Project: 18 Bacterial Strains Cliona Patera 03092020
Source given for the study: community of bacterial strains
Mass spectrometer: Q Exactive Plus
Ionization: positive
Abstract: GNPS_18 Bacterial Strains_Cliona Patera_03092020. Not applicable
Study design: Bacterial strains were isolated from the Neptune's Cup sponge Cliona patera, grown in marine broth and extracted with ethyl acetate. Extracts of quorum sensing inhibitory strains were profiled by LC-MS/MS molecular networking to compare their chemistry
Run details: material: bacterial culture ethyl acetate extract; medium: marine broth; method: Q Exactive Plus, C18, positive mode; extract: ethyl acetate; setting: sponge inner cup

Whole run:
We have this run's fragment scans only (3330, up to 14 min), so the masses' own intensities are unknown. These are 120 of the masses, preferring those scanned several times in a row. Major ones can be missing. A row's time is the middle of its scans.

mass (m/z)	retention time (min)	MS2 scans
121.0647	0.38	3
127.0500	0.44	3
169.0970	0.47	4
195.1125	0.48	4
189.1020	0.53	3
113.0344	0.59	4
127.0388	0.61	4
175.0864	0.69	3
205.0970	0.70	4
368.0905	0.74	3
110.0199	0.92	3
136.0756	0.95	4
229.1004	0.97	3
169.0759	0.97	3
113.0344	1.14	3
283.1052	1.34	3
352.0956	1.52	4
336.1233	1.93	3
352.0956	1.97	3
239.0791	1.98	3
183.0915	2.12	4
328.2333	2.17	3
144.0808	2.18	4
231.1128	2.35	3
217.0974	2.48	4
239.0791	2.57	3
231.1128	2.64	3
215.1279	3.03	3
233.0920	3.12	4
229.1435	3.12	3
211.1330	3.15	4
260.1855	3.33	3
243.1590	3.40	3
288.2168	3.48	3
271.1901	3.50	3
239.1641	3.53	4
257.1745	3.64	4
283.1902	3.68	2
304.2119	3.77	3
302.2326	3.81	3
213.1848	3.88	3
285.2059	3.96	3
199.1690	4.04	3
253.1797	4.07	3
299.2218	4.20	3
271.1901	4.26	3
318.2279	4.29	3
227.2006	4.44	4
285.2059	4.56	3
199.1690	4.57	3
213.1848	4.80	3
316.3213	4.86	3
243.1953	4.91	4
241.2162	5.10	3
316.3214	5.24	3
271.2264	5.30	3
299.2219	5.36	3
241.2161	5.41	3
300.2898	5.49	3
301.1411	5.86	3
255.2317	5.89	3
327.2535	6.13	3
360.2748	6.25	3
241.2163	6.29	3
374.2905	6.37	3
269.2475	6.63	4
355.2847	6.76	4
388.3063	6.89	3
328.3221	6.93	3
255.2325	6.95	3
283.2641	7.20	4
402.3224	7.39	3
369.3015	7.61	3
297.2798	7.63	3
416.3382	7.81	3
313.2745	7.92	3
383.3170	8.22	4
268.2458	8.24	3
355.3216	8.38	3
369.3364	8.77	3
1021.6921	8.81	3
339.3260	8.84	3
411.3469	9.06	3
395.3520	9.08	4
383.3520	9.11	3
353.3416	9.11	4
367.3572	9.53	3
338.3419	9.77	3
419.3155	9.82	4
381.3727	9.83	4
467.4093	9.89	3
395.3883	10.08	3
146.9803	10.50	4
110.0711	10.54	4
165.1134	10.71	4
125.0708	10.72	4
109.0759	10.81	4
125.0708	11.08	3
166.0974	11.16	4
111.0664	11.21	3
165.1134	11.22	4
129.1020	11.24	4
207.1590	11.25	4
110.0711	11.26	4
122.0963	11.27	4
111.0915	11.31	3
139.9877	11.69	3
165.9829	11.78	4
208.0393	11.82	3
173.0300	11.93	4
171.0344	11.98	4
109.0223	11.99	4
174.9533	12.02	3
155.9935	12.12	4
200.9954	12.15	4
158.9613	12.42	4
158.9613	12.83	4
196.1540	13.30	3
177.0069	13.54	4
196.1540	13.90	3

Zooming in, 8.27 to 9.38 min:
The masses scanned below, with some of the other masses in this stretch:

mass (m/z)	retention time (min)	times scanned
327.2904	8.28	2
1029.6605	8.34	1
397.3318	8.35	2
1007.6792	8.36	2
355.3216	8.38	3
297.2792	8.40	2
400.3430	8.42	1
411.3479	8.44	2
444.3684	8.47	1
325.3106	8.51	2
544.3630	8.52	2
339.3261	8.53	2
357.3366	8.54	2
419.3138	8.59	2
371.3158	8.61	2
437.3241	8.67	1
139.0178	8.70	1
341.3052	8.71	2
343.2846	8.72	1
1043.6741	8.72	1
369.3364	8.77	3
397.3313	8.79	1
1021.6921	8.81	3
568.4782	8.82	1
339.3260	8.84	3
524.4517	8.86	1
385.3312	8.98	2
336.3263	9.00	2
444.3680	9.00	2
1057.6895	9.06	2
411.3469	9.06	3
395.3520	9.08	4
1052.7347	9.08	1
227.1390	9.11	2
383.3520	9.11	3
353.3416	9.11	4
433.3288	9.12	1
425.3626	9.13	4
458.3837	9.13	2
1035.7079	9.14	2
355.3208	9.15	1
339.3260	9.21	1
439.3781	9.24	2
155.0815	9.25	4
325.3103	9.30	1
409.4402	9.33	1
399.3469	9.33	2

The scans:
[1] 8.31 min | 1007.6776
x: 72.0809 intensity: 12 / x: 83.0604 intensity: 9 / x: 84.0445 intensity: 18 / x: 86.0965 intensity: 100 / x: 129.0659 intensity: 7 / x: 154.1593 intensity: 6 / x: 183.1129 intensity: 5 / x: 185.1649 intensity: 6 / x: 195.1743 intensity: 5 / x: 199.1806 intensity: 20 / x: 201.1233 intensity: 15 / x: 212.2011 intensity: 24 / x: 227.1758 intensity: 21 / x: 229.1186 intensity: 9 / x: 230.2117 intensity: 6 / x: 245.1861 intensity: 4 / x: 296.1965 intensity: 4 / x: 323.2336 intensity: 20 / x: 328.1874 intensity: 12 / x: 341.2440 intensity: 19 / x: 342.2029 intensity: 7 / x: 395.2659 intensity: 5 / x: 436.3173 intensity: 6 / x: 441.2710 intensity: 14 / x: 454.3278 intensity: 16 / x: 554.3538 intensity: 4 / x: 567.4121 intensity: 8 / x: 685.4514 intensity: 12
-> [M+H]+ of C51H90N8O12; a weak lead is Lichenysin G13, CCC(C)CCCCCCC1CC(=O)NC(CCC(N)=O)C(=O)NC(CC(C)C)C(=O)NC(CC(C)C)C(=O)NC(C(C)C)C(=O)NC(CC(=O)O)C(=O)NC(CC(C)C)C(=O)NC(C(C)CC)C(=O)O1 or something close to it. Class: Peptidomimetics.
Assigned peaks:
- 323.2336 C18H31N2O3+
- 296.1965 C15H26N3O3+
- 245.1861 C12H25N2O3+
- 230.2117 C13H28NO2+
- 229.1186 C10H17N2O4+
- 227.1758 C12H23N2O2+
- 212.2011 C13H26NO+
- 201.1233 C9H17N2O3+
- 199.1806 C11H23N2O+
- 195.1743 C13H23O+
- 185.1649 C10H21N2O+
- 183.1129 C9H15N2O2+
- 154.1593 C10H20N+
- 129.0659 C5H9N2O2+
- 86.0965 C5H12N+
- 84.0445 C4H6NO+
- 83.0604 C4H7N2+
- 72.0809 C4H10N+

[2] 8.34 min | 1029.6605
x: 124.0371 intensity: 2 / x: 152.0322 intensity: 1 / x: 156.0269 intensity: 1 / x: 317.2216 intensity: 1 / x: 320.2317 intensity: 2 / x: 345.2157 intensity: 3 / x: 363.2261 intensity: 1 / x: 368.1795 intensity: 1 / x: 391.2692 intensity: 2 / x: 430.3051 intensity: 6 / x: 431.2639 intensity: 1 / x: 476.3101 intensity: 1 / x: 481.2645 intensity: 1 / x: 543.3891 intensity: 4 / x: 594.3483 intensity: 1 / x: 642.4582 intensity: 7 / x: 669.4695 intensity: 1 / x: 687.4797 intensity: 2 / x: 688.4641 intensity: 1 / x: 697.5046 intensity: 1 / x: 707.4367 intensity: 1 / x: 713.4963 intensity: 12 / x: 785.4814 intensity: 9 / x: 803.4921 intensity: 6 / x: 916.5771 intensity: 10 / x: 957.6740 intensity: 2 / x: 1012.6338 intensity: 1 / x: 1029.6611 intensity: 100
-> Comes out with scan 1, and the two masses fit one molecule, C51H90N8O12, as [M+H]+ there and [M+Na]+ here. That would make the ion C51H90N8NaO12+.
Assigned peaks:
- 1029.6611 C51H90N8NaO12+ precursor
- 1012.6338 C51H87N7NaO12+ (loss of NH3)
- 320.2317 C16H31N3NaO2+
- 317.2216 C19H29N2O2+

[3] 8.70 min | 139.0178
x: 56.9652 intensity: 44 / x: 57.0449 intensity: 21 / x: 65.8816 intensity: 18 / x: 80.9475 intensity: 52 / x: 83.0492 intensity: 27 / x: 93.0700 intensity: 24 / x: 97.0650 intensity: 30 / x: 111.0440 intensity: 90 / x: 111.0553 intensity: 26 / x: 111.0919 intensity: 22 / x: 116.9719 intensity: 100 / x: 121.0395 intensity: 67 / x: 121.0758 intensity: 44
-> Small ions: 57.0449 C2H5N2+.

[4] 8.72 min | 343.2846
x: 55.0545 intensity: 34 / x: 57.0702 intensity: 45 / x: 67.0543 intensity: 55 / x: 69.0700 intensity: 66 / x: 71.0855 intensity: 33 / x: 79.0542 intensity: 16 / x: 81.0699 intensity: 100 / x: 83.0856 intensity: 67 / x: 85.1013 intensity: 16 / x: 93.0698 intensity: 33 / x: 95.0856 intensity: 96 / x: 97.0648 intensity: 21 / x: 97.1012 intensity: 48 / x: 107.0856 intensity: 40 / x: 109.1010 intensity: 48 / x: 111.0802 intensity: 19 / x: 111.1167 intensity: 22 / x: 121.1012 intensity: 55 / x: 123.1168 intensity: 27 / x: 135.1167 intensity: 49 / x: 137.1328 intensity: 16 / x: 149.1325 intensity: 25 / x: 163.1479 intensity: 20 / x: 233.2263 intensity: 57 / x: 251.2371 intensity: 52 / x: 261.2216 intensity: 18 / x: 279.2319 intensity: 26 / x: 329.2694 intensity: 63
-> [M+H]+ of C20H38O4; a weak lead is Eicosanedioic acid, O=C(O)CCCCCCCCCCCCCCCCCCC(=O)O or something close to it.
Assigned peaks:
- 329.2694 C19H37O4+ (loss of CH2)
- 279.2319 C18H31O2+
- 261.2216 C18H29O+
- 251.2371 C17H31O+ (loss of C3H8O3)
- 233.2263 C17H29+
- 163.1479 C12H19+
- 149.1325 C11H17+
- 137.1328 C10H17+
- 135.1167 C10H15+
- 123.1168 C9H15+
- 121.1012 C9H13+
- 111.1167 C8H15+
- 111.0802 C7H11O+
- 109.1010 C8H13+
- 107.0856 C8H11+
- 97.1012 C7H13+
- 97.0648 C6H9O+
- 95.0856 C7H11+
- 93.0698 C7H9+
- 85.1013 C6H13+
- 83.0856 C6H11+
- 81.0699 C6H9+
- 79.0542 C6H7+
- 71.0855 C5H11+
- 69.0700 C5H9+
- 67.0543 C5H7+
- 57.0702 C4H9+
- 55.0545 C4H7+
Possible structures for C20H38O4 [M+H]+ (probability):
- Eicosanedioic acid, O=C(O)CCCCCCCCCCCCCCCCCCC(=O)O: 0.24
- not listed: 0.76

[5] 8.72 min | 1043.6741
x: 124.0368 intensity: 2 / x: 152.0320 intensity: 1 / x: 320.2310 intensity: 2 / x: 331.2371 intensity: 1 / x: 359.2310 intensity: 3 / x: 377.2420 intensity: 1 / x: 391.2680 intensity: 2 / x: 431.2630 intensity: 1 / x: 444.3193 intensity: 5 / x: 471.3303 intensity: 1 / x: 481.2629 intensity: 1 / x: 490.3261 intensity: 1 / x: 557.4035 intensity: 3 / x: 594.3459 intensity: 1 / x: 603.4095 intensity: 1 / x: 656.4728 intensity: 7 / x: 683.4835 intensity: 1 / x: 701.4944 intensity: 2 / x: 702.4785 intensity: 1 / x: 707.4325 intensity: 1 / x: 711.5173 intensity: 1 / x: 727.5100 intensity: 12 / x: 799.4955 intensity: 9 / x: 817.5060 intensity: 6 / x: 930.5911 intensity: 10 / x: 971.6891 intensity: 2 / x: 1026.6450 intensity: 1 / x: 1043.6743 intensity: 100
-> [M+Na]+ of C52H92N8O12; a weak lead is CCCCCCCCCCCC1CC(=O)NC(CCC(N)=O)C(=O)NC(CC(C)C)C(=O)NC(CC(C)C)C(=O)NC(C(C)C)C(=O)NC(CC(=O)O)C(=O)NC(CC(C)C)C(=O)NC(C(C)CC)C(=O)O1 or something close to it. Class: Peptidomimetics.
Assigned peaks:
- 1043.6743 C52H92N8NaO12+ precursor
- 1026.6450 C52H89N7NaO12+ (loss of NH3)
- 320.2310 C16H31N3NaO2+

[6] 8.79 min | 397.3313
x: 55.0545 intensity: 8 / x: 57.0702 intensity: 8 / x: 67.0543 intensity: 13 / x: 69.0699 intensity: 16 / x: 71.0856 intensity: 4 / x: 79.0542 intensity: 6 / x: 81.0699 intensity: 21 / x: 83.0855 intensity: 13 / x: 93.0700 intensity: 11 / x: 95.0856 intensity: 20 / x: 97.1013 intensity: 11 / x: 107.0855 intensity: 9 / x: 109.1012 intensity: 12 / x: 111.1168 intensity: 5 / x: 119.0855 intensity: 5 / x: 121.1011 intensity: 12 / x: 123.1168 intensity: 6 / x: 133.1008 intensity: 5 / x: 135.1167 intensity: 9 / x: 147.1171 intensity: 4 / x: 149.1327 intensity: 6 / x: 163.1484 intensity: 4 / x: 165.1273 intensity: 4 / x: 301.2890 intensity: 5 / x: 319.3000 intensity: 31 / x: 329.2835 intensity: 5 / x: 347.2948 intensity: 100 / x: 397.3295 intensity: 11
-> Ion C24H45O4+, likely [M+H]+ of C24H44O4; structure open. Class: Fatty Acyls.
Assigned peaks:
- 397.3295 C24H45O4+ precursor
- 347.2948 C23H39O2+
- 329.2835 C23H37O+
- 319.3000 C22H39O+ (loss of C2H6O3)
- 301.2890 C22H37+
- 163.1484 C12H19+
- 149.1327 C11H17+
- 135.1167 C10H15+
- 133.1008 C10H13+
- 123.1168 C9H15+
- 121.1011 C9H13+
- 119.0855 C9H11+
- 111.1168 C8H15+
- 109.1012 C8H13+
- 107.0855 C8H11+
- 97.1013 C7H13+
- 95.0856 C7H11+
- 93.0700 C7H9+
- 83.0855 C6H11+
- 81.0699 C6H9+
- 79.0542 C6H7+
- 69.0699 C5H9+
- 67.0543 C5H7+
- 57.0702 C4H9+
- 55.0545 C4H7+

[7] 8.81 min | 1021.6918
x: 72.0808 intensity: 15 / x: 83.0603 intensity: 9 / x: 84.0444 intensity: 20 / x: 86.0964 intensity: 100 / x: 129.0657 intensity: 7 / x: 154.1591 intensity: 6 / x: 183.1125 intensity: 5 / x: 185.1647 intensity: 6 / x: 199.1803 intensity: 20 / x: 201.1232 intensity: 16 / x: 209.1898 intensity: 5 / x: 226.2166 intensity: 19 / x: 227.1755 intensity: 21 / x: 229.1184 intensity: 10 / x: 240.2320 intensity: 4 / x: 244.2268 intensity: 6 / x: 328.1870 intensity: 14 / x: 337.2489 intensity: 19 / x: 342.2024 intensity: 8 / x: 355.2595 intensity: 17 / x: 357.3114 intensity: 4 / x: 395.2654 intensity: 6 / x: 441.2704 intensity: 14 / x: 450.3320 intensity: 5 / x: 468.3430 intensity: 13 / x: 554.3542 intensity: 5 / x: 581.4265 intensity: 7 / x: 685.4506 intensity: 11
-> [M+H]+ of C52H92N8O12; a weak lead is CCCCCCCCCCCC1CC(=O)NC(CCC(N)=O)C(=O)NC(CC(C)C)C(=O)NC(CC(C)C)C(=O)NC(C(C)C)C(=O)NC(CC(=O)O)C(=O)NC(CC(C)C)C(=O)NC(CC(C)C)C(=O)O1 or something close to it. Class: Peptidomimetics.
Assigned peaks:
- 450.3320 C25H44N3O4+
- 357.3114 C20H41N2O3+
- 337.2489 C19H33N2O3+
- 244.2268 C14H30NO2+
- 240.2320 C15H30NO+
- 229.1184 C10H17N2O4+
- 227.1755 C12H23N2O2+
- 226.2166 C14H28NO+
- 209.1898 C14H25O+
- 201.1232 C9H17N2O3+
- 199.1803 C11H23N2O+
- 185.1647 C10H21N2O+
- 183.1125 C9H15N2O2+
- 154.1591 C10H20N+
- 129.0657 C5H9N2O2+
- 86.0964 C5H12N+
- 84.0444 C4H6NO+
- 83.0603 C4H7N2+
- 72.0808 C4H10N+

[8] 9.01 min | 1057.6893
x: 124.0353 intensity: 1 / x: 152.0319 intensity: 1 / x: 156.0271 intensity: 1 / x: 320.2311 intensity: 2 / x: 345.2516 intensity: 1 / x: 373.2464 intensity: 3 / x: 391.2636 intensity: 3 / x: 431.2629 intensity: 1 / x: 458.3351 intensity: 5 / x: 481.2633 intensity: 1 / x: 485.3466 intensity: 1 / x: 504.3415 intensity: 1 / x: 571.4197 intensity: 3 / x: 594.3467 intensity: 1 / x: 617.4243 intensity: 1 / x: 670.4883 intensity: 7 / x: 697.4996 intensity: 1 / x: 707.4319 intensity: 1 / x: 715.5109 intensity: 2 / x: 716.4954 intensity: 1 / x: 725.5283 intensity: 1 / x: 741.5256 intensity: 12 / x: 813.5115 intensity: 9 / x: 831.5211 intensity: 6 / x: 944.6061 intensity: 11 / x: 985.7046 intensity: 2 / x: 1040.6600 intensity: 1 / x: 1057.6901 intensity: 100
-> [M+Na]+ of C53H94N8O12; a weak lead is Halobacillin, CCCCCCCCCCCCC1CC(=O)NC(CCC(N)=O)C(=O)NC(CC(C)C)C(=O)NC(CC(C)C)C(=O)NC(C(C)C)C(=O)NC(CC(=O)O)C(=O)NC(CC(C)C)C(=O)NC(C(C)CC)C(=O)O1 or something close to it. Class: Peptidomimetics.
Assigned peaks:
- 1057.6901 C53H94N8NaO12+ precursor
- 1040.6600 C53H91N7NaO12+ (loss of NH3)
- 320.2311 C16H31N3NaO2+

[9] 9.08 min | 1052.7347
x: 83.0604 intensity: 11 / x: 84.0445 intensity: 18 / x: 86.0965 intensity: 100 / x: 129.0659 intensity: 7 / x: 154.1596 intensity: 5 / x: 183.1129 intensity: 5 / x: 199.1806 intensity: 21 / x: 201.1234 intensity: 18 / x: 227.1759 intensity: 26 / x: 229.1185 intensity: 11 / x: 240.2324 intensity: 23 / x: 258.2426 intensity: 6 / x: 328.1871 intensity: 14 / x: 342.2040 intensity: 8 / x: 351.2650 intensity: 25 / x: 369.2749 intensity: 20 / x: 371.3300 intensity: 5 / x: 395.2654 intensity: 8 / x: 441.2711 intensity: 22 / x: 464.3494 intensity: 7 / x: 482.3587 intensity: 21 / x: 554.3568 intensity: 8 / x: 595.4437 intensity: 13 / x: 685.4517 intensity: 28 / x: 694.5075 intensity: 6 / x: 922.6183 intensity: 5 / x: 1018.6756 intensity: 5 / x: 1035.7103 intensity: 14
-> Elutes with scan 8, and the two masses fit one molecule, C53H94N8O12, as [M+Na]+ there and [M+NH4]+ here. [M+NH4]+ of C53H94N8O12; a weak lead is Halobacillin, CCCCCCCCCCCCC1CC(=O)NC(CCC(N)=O)C(=O)NC(CC(C)C)C(=O)NC(CC(C)C)C(=O)NC(C(C)C)C(=O)NC(CC(=O)O)C(=O)NC(CC(C)C)C(=O)NC(C(C)CC)C(=O)O1 or something close to it. Class: Peptidomimetics.
Assigned peaks:
- 1035.7103 C53H95N8O12+ (loss of NH3)
- 371.3300 C26H43O+
- 351.2650 C20H35N2O3+
- 342.2040 C17H24N7O+
- 258.2426 C15H32NO2+
- 240.2324 C15H30NO+
- 229.1185 C10H17N2O4+
- 227.1759 C12H23N2O2+
- 201.1234 C9H17N2O3+
- 199.1806 C11H23N2O+
- 183.1129 C9H15N2O2+
- 154.1596 C10H20N+
- 129.0659 C5H9N2O2+
- 86.0965 C5H12N+
- 84.0445 C4H6NO+
- 83.0604 C4H7N2+

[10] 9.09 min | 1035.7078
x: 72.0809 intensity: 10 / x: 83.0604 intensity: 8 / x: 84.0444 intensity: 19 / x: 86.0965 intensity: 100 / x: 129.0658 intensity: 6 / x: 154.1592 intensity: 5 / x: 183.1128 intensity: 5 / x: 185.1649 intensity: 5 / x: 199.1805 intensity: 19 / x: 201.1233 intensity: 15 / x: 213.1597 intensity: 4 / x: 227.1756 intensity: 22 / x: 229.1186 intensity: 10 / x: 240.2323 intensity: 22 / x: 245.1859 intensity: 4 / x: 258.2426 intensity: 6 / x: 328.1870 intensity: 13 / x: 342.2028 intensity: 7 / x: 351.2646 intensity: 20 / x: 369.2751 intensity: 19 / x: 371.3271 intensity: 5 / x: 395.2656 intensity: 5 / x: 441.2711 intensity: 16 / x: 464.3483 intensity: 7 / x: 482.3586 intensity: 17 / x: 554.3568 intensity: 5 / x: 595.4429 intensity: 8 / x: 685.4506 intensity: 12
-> Comes out with scan 8, and together they fit one molecule, C53H94N8O12, as [M+Na]+ there and [M+H]+ here. [M+H]+ of C53H94N8O12; a weak lead is Halobacillin, CCCCCCCCCCCCC1CC(=O)NC(CCC(N)=O)C(=O)NC(CC(C)C)C(=O)NC(CC(C)C)C(=O)NC(C(C)C)C(=O)NC(CC(=O)O)C(=O)NC(CC(C)C)C(=O)NC(C(C)CC)C(=O)O1 or something close to it. Class: Peptidomimetics.
Assigned peaks:
- 371.3271 C21H43N2O3+
- 351.2646 C20H35N2O3+
- 258.2426 C15H32NO2+
- 245.1859 C12H25N2O3+
- 240.2323 C15H30NO+
- 229.1186 C10H17N2O4+
- 227.1756 C12H23N2O2+
- 213.1597 C11H21N2O2+
- 201.1233 C9H17N2O3+
- 199.1805 C11H23N2O+
- 185.1649 C10H21N2O+
- 183.1128 C9H15N2O2+
- 154.1592 C10H20N+
- 129.0658 C5H9N2O2+
- 86.0965 C5H12N+
- 84.0444 C4H6NO+
- 83.0604 C4H7N2+
- 72.0809 C4H10N+

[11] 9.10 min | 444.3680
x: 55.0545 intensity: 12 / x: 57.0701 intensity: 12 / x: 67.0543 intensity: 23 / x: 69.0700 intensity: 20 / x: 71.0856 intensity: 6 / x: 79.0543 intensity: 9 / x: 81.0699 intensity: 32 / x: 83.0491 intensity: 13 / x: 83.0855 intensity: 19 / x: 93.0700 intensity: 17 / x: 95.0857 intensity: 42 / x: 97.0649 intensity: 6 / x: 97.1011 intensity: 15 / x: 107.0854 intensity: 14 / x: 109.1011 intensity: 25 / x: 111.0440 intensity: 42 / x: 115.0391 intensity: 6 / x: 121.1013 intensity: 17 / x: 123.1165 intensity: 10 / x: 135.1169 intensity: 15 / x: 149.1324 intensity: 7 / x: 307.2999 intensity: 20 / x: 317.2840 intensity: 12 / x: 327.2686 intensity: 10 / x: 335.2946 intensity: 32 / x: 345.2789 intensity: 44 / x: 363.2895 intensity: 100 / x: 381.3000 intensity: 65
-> Ion C25H50NO5+, likely [M+NH4]+ of C25H46O5; structure open.
Assigned peaks:
- 381.3000 C23H41O4+
- 363.2895 C23H39O3+
- 345.2789 C23H37O2+
- 335.2946 C22H39O2+
- 327.2686 C23H35O+
- 317.2840 C22H37O+
- 307.2999 C21H39O+ (loss of C4H11NO4)
- 149.1324 C11H17+
- 135.1169 C10H15+
- 123.1165 C9H15+
- 121.1013 C9H13+
- 115.0391 C5H7O3+
- 111.0440 C6H7O2+
- 109.1011 C8H13+
- 107.0854 C8H11+
- 97.1011 C7H13+
- 97.0649 C6H9O+
- 95.0857 C7H11+
- 93.0700 C7H9+
- 83.0855 C6H11+
- 83.0491 C5H7O+
- 81.0699 C6H9+
- 79.0543 C6H7+
- 71.0856 C5H11+
- 69.0700 C5H9+
- 67.0543 C5H7+
- 57.0701 C4H9+
- 55.0545 C4H7+

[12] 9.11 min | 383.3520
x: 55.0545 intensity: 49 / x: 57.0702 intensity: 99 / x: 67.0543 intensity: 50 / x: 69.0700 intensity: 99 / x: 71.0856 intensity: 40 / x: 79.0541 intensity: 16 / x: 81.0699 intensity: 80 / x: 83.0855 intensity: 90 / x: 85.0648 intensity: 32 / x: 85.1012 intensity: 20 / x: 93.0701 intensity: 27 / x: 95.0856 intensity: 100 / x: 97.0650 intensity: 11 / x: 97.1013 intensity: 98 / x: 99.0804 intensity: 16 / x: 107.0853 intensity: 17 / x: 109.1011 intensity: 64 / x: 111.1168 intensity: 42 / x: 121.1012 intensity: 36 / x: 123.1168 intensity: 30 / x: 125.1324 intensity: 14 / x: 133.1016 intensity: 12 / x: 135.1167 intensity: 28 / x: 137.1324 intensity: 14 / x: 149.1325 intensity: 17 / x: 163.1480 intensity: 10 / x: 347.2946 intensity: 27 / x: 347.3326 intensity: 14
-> Ion formula C24H47O3+; adduct and structure open. Class: Fatty Acyls.
Assigned peaks:
- 163.1480 C12H19+
- 149.1325 C11H17+
- 137.1324 C10H17+
- 135.1167 C10H15+
- 133.1016 C10H13+
- 125.1324 C9H17+
- 123.1168 C9H15+
- 121.1012 C9H13+
- 111.1168 C8H15+
- 109.1011 C8H13+
- 107.0853 C8H11+
- 99.0804 C6H11O+
- 97.1013 C7H13+
- 97.0650 C6H9O+
- 95.0856 C7H11+
- 93.0701 C7H9+
- 85.1012 C6H13+
- 85.0648 C5H9O+
- 83.0855 C6H11+
- 81.0699 C6H9+
- 79.0541 C6H7+
- 71.0856 C5H11+
- 69.0700 C5H9+
- 67.0543 C5H7+
- 57.0702 C4H9+
- 55.0545 C4H7+

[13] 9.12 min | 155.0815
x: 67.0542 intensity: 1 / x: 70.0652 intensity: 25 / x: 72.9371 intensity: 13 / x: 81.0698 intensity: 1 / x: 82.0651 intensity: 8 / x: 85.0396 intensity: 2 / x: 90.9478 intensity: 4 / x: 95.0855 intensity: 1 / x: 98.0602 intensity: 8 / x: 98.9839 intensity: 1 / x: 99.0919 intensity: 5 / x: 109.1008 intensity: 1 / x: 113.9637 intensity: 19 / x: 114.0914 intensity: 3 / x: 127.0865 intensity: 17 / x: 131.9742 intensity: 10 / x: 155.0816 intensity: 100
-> Ion formula C7H11N2O2+; adduct and structure open. Class: Carboxylic acids and derivatives. Possibly formed in the source.
Assigned peaks:
- 155.0816 C7H11N2O2+ precursor
- 127.0865 C6H11N2O+ (loss of CO)
- 99.0919 C5H11N2+ (loss of C2O2)
- 98.0602 C5H8NO+ (loss of C2H3NO)
- 85.0396 C3H5N2O+ (loss of C4H6O)
- 82.0651 C5H8N+ (loss of C2H3NO2)
- 81.0698 C6H9+ (loss of CH2N2O2)
- 70.0652 C4H8N+ (loss of C3H3NO2)
- 67.0542 C5H7+ (loss of C2H4N2O2)

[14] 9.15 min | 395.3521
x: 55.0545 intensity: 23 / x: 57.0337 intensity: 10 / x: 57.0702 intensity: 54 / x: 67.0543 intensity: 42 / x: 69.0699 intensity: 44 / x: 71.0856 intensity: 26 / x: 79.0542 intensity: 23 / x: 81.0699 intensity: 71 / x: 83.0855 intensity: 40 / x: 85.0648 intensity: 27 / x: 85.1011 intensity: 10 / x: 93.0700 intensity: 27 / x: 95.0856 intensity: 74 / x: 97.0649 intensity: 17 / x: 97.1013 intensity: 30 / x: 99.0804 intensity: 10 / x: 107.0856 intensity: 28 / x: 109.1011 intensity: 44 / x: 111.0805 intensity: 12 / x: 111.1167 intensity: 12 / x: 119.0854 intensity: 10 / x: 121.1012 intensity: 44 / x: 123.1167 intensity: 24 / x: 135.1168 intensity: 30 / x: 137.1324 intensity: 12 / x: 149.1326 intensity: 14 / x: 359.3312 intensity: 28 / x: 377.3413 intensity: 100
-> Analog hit: FA 22:1 | [M+H]+ | delta +56.0262 | +C3H4O. That gives C25H46O3 ([M+H]+). The link is tentative.
Assigned peaks:
- 377.3413 C25H45O2+ (loss of H2O)
- 359.3312 C25H43O+ (loss of 2 H2O)
- 149.1326 C11H17+
- 137.1324 C10H17+
- 135.1168 C10H15+
- 123.1167 C9H15+
- 121.1012 C9H13+
- 111.1167 C8H15+
- 111.0805 C7H11O+
- 109.1011 C8H13+
- 107.0856 C8H11+
- 99.0804 C6H11O+
- 97.1013 C7H13+
- 97.0649 C6H9O+
- 95.0856 C7H11+
- 93.0700 C7H9+
- 85.1011 C6H13+
- 85.0648 C5H9O+
- 83.0855 C6H11+
- 81.0699 C6H9+
- 79.0542 C6H7+
- 71.0856 C5H11+
- 69.0699 C5H9+
- 67.0543 C5H7+
- 57.0702 C4H9+
- 57.0337 C3H5O+
- 55.0545 C4H7+

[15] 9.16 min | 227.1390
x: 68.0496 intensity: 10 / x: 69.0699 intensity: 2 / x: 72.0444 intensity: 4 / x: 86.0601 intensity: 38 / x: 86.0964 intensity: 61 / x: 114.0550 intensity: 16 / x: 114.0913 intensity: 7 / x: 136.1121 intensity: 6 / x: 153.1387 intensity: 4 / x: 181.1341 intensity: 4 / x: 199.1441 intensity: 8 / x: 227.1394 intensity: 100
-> C11H18N2O3, seen as [M+H]+. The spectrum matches cyclo(L-Leu-L-4-Hyp), CC(C)CC1NC(=O)C2CC(O)CN2C1=O (MSI level 2). Stereochemistry is not determined. Belongs to Organic acids and derivatives / Carboxylic acids and derivatives.
Assigned peaks:
- 227.1394 C11H19N2O3+ precursor
- 199.1441 C10H19N2O2+ (loss of CO)
- 181.1341 C10H17N2O+ (loss of CH2O2)
- 153.1387 C9H17N2+ (loss of C2H2O3)
- 136.1121 C9H14N+ (loss of C2H5NO3)
- 114.0913 C6H12NO+ (loss of C5H7NO2)
- 114.0550 C5H8NO2+ (loss of C6H11NO)
- 86.0964 C5H12N+ (loss of C6H7NO3)
- 86.0601 C4H8NO+ (loss of C7H11NO2)
- 68.0496 C4H6N+ (loss of C7H13NO3)

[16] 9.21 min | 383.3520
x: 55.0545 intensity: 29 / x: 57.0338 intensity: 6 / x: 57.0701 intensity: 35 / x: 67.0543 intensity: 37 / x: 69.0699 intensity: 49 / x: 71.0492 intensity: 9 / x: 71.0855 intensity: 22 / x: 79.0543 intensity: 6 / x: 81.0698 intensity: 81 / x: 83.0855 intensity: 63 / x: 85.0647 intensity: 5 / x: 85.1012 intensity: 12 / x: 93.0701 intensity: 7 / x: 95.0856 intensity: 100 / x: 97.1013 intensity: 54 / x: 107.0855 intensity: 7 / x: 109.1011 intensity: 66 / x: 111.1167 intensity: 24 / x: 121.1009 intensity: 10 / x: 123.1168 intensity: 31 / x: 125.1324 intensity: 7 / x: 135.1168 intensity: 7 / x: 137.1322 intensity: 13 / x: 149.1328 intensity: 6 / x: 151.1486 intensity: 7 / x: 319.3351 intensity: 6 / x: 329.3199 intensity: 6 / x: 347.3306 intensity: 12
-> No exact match. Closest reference: FA 22:1 ([M+H]+ 339.3258), shifted by +44.0262 (+C2H4O). That gives C24H46O3 ([M+H]+).
Assigned peaks:
- 347.3306 C24H43O+ (loss of 2 H2O)
- 151.1486 C11H19+
- 149.1328 C11H17+
- 137.1322 C10H17+
- 135.1168 C10H15+
- 125.1324 C9H17+
- 123.1168 C9H15+
- 121.1009 C9H13+
- 111.1167 C8H15+
- 109.1011 C8H13+
- 107.0855 C8H11+
- 97.1013 C7H13+
- 95.0856 C7H11+
- 93.0701 C7H9+
- 85.1012 C6H13+
- 85.0647 C5H9O+
- 83.0855 C6H11+
- 81.0698 C6H9+
- 79.0543 C6H7+
- 71.0855 C5H11+
- 71.0492 C4H7O+
- 69.0699 C5H9+
- 67.0543 C5H7+
- 57.0701 C4H9+
- 57.0338 C3H5O+
- 55.0545 C4H7+

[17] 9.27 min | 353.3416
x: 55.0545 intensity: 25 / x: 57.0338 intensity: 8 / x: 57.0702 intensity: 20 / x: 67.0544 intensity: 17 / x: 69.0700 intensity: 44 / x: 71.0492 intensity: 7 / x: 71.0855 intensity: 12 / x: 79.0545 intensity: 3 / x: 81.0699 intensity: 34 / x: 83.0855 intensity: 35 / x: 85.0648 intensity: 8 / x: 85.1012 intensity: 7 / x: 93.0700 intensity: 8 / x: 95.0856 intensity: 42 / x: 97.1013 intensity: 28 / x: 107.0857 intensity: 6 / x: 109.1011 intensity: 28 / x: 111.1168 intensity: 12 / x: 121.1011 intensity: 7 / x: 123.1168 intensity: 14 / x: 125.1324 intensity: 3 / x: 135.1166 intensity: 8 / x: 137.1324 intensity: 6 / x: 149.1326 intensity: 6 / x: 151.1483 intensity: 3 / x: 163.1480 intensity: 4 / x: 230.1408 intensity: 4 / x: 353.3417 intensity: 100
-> Probably FA 23:1, C23H44O2, as [M+H]+.
Assigned peaks:
- 353.3417 C23H45O2+ precursor
- 163.1480 C12H19+
- 151.1483 C11H19+
- 149.1326 C11H17+
- 137.1324 C10H17+
- 135.1166 C10H15+
- 125.1324 C9H17+
- 123.1168 C9H15+
- 121.1011 C9H13+
- 111.1168 C8H15+
- 109.1011 C8H13+
- 107.0857 C8H11+
- 97.1013 C7H13+
- 95.0856 C7H11+
- 93.0700 C7H9+
- 85.1012 C6H13+
- 85.0648 C5H9O+
- 83.0855 C6H11+
- 81.0699 C6H9+
- 79.0545 C6H7+
- 71.0855 C5H11+
- 71.0492 C4H7O+
- 69.0700 C5H9+
- 67.0544 C5H7+
- 57.0702 C4H9+
- 57.0338 C3H5O+
- 55.0545 C4H7+

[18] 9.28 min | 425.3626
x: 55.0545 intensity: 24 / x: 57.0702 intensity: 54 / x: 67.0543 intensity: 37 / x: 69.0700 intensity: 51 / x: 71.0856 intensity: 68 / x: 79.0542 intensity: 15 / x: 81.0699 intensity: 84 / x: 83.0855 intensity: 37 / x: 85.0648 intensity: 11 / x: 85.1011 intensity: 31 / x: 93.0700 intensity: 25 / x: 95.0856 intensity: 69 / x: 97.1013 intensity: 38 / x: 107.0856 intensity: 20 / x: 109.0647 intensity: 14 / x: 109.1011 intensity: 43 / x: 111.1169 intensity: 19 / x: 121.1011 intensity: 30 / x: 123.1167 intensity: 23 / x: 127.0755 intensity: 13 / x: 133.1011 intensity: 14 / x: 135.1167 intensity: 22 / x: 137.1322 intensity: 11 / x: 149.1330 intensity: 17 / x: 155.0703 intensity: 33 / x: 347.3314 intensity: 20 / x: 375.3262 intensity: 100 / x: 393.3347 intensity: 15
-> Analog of MG 24:1; mass difference -16.0313, -CH4. Formula C26H48O4, [M+H]+. Treat the relationship as a lead only.
Assigned peaks:
- 149.1330 C11H17+
- 137.1322 C10H17+
- 135.1167 C10H15+
- 133.1011 C10H13+
- 123.1167 C9H15+
- 121.1011 C9H13+
- 111.1169 C8H15+
- 109.1011 C8H13+
- 109.0647 C7H9O+
- 107.0856 C8H11+
- 97.1013 C7H13+
- 95.0856 C7H11+
- 93.0700 C7H9+
- 85.1011 C6H13+
- 85.0648 C5H9O+
- 83.0855 C6H11+
- 81.0699 C6H9+
- 79.0542 C6H7+
- 71.0856 C5H11+
- 69.0700 C5H9+
- 67.0543 C5H7+
- 57.0702 C4H9+
- 55.0545 C4H7+

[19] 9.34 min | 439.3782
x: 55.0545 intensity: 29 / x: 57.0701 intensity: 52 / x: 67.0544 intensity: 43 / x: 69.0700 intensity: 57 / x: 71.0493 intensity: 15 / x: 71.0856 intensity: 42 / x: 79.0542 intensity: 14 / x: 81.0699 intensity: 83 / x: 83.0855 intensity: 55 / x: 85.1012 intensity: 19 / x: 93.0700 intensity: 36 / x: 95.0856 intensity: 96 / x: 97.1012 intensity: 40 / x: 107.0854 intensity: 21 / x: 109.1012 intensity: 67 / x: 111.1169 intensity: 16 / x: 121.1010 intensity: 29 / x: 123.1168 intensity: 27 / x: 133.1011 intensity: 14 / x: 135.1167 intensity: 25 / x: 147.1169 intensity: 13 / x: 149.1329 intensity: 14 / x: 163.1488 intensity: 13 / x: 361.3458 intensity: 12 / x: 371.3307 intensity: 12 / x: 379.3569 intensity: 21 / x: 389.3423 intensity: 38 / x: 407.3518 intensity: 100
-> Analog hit: MG 24:1 | [M+H]+ | delta -2.0157 | -H2. That gives C27H50O4 ([M+H]+). Probably two fewer hydrogens (one more ring or double bond); the site is not known. The link is tentative.
Assigned peaks:
- 163.1488 C12H19+
- 149.1329 C11H17+
- 147.1169 C11H15+
- 135.1167 C10H15+
- 133.1011 C10H13+
- 123.1168 C9H15+
- 121.1010 C9H13+
- 111.1169 C8H15+
- 109.1012 C8H13+
- 107.0854 C8H11+
- 97.1012 C7H13+
- 95.0856 C7H11+
- 93.0700 C7H9+
- 85.1012 C6H13+
- 83.0855 C6H11+
- 81.0699 C6H9+
- 79.0542 C6H7+
- 71.0856 C5H11+
- 71.0493 C4H7O+
- 69.0700 C5H9+
- 67.0544 C5H7+
- 57.0701 C4H9+
- 55.0545 C4H7+

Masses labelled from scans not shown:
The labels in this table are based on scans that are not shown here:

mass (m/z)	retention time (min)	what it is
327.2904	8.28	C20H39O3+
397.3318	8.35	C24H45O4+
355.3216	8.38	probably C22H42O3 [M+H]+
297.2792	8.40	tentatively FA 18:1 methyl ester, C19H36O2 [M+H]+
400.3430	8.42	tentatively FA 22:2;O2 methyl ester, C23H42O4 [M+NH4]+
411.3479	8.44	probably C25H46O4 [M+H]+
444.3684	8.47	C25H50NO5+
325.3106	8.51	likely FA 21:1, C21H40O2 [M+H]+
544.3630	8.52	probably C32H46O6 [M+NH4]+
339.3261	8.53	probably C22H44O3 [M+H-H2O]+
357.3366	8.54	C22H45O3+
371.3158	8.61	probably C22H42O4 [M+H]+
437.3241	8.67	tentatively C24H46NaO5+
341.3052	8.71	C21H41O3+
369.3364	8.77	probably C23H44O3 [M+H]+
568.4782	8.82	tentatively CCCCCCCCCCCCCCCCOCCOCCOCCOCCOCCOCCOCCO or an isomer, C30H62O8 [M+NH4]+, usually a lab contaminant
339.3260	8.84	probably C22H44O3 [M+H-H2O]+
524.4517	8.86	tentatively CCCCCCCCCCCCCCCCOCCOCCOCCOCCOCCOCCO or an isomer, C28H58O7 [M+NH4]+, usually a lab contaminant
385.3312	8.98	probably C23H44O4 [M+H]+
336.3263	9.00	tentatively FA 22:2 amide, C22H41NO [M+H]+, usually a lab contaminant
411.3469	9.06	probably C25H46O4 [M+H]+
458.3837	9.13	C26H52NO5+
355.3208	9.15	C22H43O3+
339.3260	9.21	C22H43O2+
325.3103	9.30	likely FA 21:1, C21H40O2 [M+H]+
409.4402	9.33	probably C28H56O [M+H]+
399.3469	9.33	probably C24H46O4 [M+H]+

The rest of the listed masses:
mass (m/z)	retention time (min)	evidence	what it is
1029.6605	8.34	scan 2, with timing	probably [M+Na]+ of the molecule that gives 1007.6792 (tentatively Lichenysin G13 or an isomer)
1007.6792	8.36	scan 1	tentatively Lichenysin G13 or an isomer, C51H90N8O12 [M+H]+
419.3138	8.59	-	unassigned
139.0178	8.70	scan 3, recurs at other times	unassigned (perhaps background, or a peak's tail)
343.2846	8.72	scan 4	tentatively Eicosanedioic acid or an isomer, C20H38O4 [M+H]+
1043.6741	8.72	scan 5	tentatively CCCCCCCCCCCC1CC(=O)NC(CCC(N)=O)C(=O)NC(CC(C)C)C(=O)NC(CC(C)C)C(=O)NC(C(C)C)C(=O)NC(CC(=O)O)C(=O)NC(CC(C)C)C(=O)NC(C(C)CC)C(=O)O1 or an isomer, C52H92N8O12 [M+Na]+
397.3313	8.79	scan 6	probably C24H44O4 [M+H]+
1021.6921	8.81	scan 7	tentatively CCCCCCCCCCCC1CC(=O)NC(CCC(N)=O)C(=O)NC(CC(C)C)C(=O)NC(CC(C)C)C(=O)NC(C(C)C)C(=O)NC(CC(=O)O)C(=O)NC(CC(C)C)C(=O)NC(CC(C)C)C(=O)O1 or an isomer, C52H92N8O12 [M+H]+
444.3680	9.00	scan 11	probably C25H46O5 [M+NH4]+
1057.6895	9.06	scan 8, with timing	probably [M+Na]+ of the molecule that gives 1035.7079 (tentatively Halobacillin or an isomer)
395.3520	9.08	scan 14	probably C25H46O3 [M+H]+
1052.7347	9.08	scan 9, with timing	probably [M+NH4]+ of the molecule that gives 1035.7079 (tentatively Halobacillin or an isomer)
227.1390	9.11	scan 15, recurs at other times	putatively cyclo(L-Leu-L-4-Hyp) or an isomer, C11H18N2O3 [M+H]+ (perhaps background, or a peak's tail)
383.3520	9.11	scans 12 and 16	probably C24H46O3 [M+H]+
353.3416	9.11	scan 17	likely FA 23:1, C23H44O2 [M+H]+
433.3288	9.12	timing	probably [M+Na]+ of the molecule that gives 411.3469 (C25H46O4)
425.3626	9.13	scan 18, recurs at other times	probably C26H48O4 [M+H]+ (perhaps background, or a peak's tail)
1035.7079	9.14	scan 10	tentatively Halobacillin or an isomer, C53H94N8O12 [M+H]+
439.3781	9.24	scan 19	probably C27H50O4 [M+H]+
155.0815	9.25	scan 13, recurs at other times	C7H11N2O2+ (perhaps background, or a peak's tail)

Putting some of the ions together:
- At 8.36 min, 2 masses probably come from one molecule, tentatively Lichenysin G13 or an isomer (C51H90N8O12): 1007.6792 [M+H]+ and 1029.6605 [M+Na]+.
- At 9.06 min, 2 masses probably come from one molecule, C25H46O4: 411.3469 [M+H]+ and 433.3288 [M+Na]+.
- At 9.14 min, 3 masses probably come from one molecule, tentatively Halobacillin or an isomer (C53H94N8O12): 1035.7079 [M+H]+, 1057.6895 [M+Na]+ and 1052.7347 [M+NH4]+.